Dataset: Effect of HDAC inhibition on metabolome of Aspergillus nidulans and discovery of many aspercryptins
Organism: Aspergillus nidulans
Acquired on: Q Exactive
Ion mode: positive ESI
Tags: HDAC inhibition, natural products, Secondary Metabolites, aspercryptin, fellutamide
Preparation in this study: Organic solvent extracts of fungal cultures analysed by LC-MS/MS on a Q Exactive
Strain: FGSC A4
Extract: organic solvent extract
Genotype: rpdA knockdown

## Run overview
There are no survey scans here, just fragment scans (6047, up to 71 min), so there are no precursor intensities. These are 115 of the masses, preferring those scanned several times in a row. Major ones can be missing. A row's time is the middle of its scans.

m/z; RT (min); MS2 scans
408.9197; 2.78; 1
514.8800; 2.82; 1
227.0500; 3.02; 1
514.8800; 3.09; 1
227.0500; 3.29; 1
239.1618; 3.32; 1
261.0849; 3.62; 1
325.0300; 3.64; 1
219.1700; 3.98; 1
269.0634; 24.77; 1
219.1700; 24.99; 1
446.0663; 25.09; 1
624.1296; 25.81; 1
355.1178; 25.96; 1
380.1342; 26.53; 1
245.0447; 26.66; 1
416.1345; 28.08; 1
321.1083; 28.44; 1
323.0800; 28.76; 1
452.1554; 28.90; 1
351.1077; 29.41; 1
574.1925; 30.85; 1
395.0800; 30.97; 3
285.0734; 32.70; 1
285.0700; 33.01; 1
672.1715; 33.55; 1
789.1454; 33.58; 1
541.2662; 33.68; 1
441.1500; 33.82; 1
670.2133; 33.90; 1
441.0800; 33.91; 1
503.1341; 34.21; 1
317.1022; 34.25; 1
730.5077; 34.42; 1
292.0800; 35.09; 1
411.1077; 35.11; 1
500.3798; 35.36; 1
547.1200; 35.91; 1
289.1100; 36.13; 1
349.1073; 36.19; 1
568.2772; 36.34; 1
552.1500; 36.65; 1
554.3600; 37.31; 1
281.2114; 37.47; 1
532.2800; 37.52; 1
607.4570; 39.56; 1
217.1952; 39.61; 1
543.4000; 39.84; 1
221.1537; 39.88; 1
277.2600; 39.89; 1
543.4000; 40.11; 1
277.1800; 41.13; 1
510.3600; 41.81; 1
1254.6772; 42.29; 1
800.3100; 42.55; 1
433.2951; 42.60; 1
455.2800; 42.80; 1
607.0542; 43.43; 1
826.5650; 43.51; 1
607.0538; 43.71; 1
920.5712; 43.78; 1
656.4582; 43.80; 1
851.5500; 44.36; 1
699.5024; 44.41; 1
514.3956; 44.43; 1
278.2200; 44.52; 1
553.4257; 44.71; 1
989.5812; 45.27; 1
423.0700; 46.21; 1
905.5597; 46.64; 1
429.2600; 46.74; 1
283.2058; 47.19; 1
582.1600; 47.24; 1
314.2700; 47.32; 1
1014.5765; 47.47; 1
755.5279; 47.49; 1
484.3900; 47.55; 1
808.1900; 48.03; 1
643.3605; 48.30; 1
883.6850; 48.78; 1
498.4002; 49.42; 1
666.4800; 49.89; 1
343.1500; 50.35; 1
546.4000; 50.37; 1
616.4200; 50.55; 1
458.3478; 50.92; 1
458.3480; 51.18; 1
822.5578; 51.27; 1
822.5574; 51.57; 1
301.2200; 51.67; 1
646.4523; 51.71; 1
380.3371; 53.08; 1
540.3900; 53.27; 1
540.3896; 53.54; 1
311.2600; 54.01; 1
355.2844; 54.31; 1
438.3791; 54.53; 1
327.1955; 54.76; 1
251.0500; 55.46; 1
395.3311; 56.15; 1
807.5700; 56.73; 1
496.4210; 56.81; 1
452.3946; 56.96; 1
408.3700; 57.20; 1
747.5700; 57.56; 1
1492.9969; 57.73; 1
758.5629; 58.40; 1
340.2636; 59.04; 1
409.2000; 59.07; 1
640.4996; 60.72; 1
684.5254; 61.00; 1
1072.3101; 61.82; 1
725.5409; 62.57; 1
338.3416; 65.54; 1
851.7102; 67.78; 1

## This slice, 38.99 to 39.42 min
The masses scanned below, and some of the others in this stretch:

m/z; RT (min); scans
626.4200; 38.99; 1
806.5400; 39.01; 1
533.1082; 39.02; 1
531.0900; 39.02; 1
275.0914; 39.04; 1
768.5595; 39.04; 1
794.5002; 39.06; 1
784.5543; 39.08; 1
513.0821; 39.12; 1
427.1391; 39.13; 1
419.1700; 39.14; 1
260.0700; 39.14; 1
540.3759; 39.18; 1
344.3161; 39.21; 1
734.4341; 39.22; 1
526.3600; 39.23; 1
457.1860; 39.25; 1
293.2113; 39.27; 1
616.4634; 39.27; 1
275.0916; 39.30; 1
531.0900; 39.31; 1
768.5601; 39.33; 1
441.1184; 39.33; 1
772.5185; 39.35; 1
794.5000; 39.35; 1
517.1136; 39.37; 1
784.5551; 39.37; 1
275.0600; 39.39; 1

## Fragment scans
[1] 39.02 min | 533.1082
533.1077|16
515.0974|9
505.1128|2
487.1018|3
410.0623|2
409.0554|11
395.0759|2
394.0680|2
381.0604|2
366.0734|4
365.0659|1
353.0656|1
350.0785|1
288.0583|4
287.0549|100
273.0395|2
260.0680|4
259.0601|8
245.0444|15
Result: Fragments: 515.0974 C28H19O10+, 409.0554 C21H13O9+, 259.0601 C14H11O5+, 245.0444 C13H9O5+. Ion C28H21O11+, likely [M+H]+ of C28H20O11; structure open.

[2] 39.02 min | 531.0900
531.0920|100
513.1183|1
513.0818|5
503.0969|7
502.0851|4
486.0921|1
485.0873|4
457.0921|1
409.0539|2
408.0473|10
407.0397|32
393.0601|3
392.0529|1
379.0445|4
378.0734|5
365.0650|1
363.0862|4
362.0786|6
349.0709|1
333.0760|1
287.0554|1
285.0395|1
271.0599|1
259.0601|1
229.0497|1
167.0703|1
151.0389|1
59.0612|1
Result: Losses from the precursor: H2O to 513.0818, CO to 503.0969. Candidate ion formulas, none certain: C26H20NaO11+ 0.73; C22H24ClO13+ 0.13. Top candidate: [M+Na]+ of C26H20O11.

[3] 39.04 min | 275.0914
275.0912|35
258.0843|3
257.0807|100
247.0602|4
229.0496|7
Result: Losses from the precursor: H2O to 257.0807. Ion C15H15O5+, likely [M+H]+ of C15H14O5; structure open. Estimated probability 0.87.

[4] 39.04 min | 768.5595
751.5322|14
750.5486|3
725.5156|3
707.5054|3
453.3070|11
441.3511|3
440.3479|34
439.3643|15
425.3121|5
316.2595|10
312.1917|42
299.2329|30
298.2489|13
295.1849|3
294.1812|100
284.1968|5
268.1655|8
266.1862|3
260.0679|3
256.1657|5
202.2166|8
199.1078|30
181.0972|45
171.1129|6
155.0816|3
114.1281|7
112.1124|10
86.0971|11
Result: By mass alone: 114.1281 C7H16N+, 112.1124 C7H14N+, 86.0971 C5H12N+.

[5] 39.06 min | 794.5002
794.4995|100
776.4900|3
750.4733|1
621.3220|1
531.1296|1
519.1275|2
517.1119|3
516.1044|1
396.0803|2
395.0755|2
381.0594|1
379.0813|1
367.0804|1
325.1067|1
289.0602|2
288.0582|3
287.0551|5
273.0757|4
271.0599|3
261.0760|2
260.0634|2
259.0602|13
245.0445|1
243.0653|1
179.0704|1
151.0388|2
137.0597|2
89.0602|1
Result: Losses from the precursor: H2O to 776.4900. By mass alone: 89.0602 C4H9O2+.

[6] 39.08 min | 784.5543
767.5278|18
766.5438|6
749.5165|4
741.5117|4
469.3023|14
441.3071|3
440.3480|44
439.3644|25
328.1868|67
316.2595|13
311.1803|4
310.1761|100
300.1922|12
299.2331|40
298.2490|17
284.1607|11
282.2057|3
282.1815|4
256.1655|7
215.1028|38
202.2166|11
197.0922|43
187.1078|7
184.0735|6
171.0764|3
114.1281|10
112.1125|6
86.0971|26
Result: By mass alone: 114.1281 C7H16N+, 112.1125 C7H14N+, 86.0971 C5H12N+.

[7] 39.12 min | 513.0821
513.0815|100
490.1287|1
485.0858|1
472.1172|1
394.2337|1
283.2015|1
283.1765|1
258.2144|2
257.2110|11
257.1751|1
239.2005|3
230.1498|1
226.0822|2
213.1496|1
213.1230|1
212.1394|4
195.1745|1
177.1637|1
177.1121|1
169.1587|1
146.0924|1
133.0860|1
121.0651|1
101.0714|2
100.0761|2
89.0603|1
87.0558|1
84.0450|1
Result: By mass alone: 146.0924 C5H12N3O2+, 133.0860 C6H13O3+, 101.0714 C4H9N2O+, 100.0761 C5H10NO+, 89.0603 C4H9O2+.

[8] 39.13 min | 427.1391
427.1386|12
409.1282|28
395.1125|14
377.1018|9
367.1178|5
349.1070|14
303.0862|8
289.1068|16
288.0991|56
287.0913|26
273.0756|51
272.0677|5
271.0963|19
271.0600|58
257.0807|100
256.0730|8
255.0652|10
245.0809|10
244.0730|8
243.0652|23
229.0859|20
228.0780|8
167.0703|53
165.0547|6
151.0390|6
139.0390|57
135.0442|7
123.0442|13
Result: Peaks explained: 409.1282 C23H21O7+, 349.1070 C21H17O5+, 243.0652 C14H11O4+, 229.0859 C14H13O3+, 167.0703 C9H11O3+, 139.0390 C7H7O3+. The ion is C23H23O8+.

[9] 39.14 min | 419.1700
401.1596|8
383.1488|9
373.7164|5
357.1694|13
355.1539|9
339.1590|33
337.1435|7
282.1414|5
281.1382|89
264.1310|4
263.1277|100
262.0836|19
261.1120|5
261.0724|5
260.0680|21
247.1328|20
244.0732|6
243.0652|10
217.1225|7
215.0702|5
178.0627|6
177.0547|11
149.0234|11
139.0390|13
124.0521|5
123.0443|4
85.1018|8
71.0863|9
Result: Peaks explained: 339.1590 C21H23O4+, 263.1277 C15H19O4+, 247.1328 C15H19O3+, 139.0390 C7H7O3+. The ion is C22H27O8+. Estimated probability 1.00.

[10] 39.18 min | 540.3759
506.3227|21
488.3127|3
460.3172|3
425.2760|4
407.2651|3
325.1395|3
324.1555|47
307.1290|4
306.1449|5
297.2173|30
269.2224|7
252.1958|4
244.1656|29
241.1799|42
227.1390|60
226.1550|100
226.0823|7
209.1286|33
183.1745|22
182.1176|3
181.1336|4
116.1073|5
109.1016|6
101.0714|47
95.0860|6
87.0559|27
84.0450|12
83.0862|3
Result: Tentatively CCCCCCCCCCCC(=O)NC(CC(N)=O)C(=O)NC(CCC(N)=O)C(=O)NC(C=O)CC(C)C or a related isomer (C27H49N5O6, [M+H]+). Estimated probability 0.57. Class: Carboxylic acids and derivatives.

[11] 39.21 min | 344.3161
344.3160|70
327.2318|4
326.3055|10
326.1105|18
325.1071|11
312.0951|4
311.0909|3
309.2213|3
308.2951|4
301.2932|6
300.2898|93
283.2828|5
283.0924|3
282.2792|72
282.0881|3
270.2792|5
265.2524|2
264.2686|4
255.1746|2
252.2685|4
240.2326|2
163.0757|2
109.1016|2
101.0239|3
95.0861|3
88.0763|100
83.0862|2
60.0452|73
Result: The ion is C20H42NO3+. Estimated probability 0.98.
Chance of each structure for C20H41NO3 [M+H]+:
4-(hydroxymethyl)-2-methyl-6-tetradecyl-1,3-oxazinan-5-ol, CCCCCCCCCCCCCCC1OC(C)NC(CO)C1O (39%)
none of these (61%)

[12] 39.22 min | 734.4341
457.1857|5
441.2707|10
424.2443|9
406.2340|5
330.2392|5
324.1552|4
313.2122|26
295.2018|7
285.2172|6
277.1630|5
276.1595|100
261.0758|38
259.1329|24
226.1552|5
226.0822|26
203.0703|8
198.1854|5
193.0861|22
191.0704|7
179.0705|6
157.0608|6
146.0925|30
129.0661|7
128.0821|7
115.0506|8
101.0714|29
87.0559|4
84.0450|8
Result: By mass alone: 146.0925 C5H12N3O2+, 128.0821 C5H10N3O+, 115.0506 C4H7N2O2+, 101.0714 C4H9N2O+, 84.0450 C4H6NO+.

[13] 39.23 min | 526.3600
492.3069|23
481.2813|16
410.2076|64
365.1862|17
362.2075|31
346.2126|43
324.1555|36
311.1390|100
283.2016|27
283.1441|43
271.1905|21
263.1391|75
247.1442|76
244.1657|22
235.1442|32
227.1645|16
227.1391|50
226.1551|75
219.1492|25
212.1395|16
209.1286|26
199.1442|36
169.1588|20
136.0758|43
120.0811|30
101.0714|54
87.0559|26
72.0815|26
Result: By mass alone: 136.0758 C8H10NO+, 120.0811 C8H10N+, 101.0714 C4H9N2O+, 87.0559 C3H7N2O+, 72.0815 C4H10N+.

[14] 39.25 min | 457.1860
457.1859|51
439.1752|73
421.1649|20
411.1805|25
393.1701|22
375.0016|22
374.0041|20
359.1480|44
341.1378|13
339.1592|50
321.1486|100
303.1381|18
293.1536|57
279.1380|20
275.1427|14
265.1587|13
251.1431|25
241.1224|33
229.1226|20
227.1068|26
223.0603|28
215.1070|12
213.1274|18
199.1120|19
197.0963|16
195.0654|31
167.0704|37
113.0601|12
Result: Likely calcium adduct ion: CaC16H35NO11+. Estimated probability 0.63.

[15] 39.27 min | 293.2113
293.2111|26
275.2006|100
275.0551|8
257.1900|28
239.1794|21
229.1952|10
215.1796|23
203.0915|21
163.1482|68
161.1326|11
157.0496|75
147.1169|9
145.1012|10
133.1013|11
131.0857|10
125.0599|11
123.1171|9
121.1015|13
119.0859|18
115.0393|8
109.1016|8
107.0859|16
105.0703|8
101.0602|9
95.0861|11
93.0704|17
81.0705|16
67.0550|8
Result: Losses from the precursor: H2O to 275.2006, 2 H2O to 257.1900, 3 H2O to 239.1794, CH2O2 + H2O to 229.1952. Assigned product ions: 275.2006 C18H27O2+, 163.1482 C12H19+. Ion formula probably C18H29O3+. Estimated probability 0.79.

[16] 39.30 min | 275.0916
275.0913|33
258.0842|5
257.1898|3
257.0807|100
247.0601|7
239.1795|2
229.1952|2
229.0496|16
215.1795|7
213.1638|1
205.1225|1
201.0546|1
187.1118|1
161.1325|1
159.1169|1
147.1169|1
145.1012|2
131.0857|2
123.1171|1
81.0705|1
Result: Losses from the precursor: H2O to 257.0807, C2H6O to 229.0496. Ion C15H15O5+, likely [M+H]+ of C15H14O5; structure open. A better scan would help confirm this. Estimated probability 0.81.

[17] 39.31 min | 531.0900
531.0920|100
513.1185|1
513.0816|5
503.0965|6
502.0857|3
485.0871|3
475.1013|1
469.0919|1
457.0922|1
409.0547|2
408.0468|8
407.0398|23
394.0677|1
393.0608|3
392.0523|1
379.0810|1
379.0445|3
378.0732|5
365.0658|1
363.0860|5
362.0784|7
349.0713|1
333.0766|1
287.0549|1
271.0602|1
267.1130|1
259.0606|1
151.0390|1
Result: Losses from the precursor: H2O to 513.0816, CO to 503.0965, CH2O2 to 485.0871. Candidate ion formulas, none certain: C26H20NaO11+ 0.75; C22H24ClO13+ 0.13. Top candidate: [M+Na]+ of C26H20O11.

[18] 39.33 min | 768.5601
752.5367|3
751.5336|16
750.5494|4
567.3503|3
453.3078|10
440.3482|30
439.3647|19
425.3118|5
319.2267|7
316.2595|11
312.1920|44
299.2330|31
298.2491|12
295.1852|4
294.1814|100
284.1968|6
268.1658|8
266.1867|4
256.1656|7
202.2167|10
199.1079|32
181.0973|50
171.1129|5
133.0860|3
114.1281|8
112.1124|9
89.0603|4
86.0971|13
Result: By mass alone: 114.1281 C7H16N+, 112.1124 C7H14N+, 86.0971 C5H12N+.

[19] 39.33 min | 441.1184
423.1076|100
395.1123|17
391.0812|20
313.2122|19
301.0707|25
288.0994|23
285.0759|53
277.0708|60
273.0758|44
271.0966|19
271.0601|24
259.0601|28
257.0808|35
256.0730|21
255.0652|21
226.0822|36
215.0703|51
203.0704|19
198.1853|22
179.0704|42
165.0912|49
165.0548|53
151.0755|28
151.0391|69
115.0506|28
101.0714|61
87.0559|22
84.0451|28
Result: Ion C23H21O9+, likely [M+H]+ of C23H20O9; structure open. Estimated probability 0.82.

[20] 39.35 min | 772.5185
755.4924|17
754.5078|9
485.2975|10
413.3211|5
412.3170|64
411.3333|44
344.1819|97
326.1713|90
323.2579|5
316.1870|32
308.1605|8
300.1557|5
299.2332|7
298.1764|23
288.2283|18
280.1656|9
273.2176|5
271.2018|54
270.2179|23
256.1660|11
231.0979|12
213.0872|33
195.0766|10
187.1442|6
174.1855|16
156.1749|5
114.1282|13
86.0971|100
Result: Losses from the precursor: NH3 to 755.4924. By mass alone: 174.1855 C10H24NO+, 156.1749 C10H22N+, 114.1282 C7H16N+, 86.0971 C5H12N+.

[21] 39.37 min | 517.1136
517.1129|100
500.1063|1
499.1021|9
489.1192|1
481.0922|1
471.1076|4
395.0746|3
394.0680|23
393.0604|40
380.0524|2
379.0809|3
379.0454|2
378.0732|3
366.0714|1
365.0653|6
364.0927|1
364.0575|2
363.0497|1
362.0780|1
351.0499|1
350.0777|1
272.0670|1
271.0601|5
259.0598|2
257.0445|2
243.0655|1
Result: Ion C28H21O10+, likely [M+H]+ of C28H20O10; structure open. A better scan would help confirm this. Estimated probability 0.86.

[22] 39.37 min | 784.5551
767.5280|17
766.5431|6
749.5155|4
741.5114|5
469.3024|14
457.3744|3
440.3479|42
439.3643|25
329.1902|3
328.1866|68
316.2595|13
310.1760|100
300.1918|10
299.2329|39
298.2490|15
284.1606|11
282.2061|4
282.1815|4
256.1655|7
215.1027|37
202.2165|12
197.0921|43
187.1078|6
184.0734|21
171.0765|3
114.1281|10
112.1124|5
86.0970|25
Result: By mass alone: 114.1281 C7H16N+, 112.1124 C7H14N+, 86.0970 C5H12N+.

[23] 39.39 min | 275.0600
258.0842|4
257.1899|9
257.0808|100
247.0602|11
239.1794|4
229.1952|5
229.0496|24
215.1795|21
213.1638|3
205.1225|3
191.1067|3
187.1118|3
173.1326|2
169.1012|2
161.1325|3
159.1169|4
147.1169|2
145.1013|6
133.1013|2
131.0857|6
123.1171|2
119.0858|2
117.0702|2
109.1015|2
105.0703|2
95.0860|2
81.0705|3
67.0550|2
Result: By mass alone: 131.0857 C10H11+.

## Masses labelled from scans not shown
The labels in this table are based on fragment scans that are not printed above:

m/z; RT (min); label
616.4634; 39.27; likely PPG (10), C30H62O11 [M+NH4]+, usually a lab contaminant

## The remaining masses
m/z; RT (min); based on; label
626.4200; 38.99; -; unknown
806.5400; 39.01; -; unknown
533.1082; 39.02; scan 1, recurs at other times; probably C28H20O11 [M+H]+ (perhaps background, or a peak's tail)
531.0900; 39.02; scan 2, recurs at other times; unknown (perhaps background, or a peak's tail)
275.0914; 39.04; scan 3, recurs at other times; probably C15H14O5 [M+H]+ (perhaps background, or a peak's tail)
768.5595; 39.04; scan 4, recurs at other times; unknown (perhaps background, or a peak's tail)
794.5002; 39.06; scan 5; unknown
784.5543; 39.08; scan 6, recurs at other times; unknown (perhaps background, or a peak's tail)
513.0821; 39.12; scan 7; unknown
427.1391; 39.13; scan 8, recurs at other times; probably C23H23O8+ (perhaps background, or a peak's tail)
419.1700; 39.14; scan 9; C22H27O8+
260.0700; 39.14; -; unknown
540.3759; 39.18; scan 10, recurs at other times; tentatively CCCCCCCCCCCC(=O)NC(CC(N)=O)C(=O)NC(CCC(N)=O)C(=O)NC(C=O)CC(C)C or an isomer, C27H49N5O6 [M+H]+ (perhaps background, or a peak's tail)
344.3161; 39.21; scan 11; C20H42NO3+
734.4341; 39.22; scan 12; unknown
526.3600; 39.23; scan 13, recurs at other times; unknown (perhaps background, or a peak's tail)
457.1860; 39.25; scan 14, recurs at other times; probably a calcium adduct ion (perhaps background, or a peak's tail)
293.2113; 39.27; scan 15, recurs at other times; tentatively C18H29O3+ (perhaps background, or a peak's tail)
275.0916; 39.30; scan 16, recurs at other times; probably C15H14O5 [M+H]+ (perhaps background, or a peak's tail)
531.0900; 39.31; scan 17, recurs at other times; unknown (perhaps background, or a peak's tail)
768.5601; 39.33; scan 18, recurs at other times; unknown (perhaps background, or a peak's tail)
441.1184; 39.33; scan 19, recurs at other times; probably C23H20O9 [M+H]+ (perhaps background, or a peak's tail)
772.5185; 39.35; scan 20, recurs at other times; unknown (perhaps background, or a peak's tail)
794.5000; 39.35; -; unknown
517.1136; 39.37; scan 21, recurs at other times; probably C28H20O10 [M+H]+ (perhaps background, or a peak's tail)
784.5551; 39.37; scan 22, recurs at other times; unknown (perhaps background, or a peak's tail)
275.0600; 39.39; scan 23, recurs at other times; unknown (perhaps background, or a peak's tail)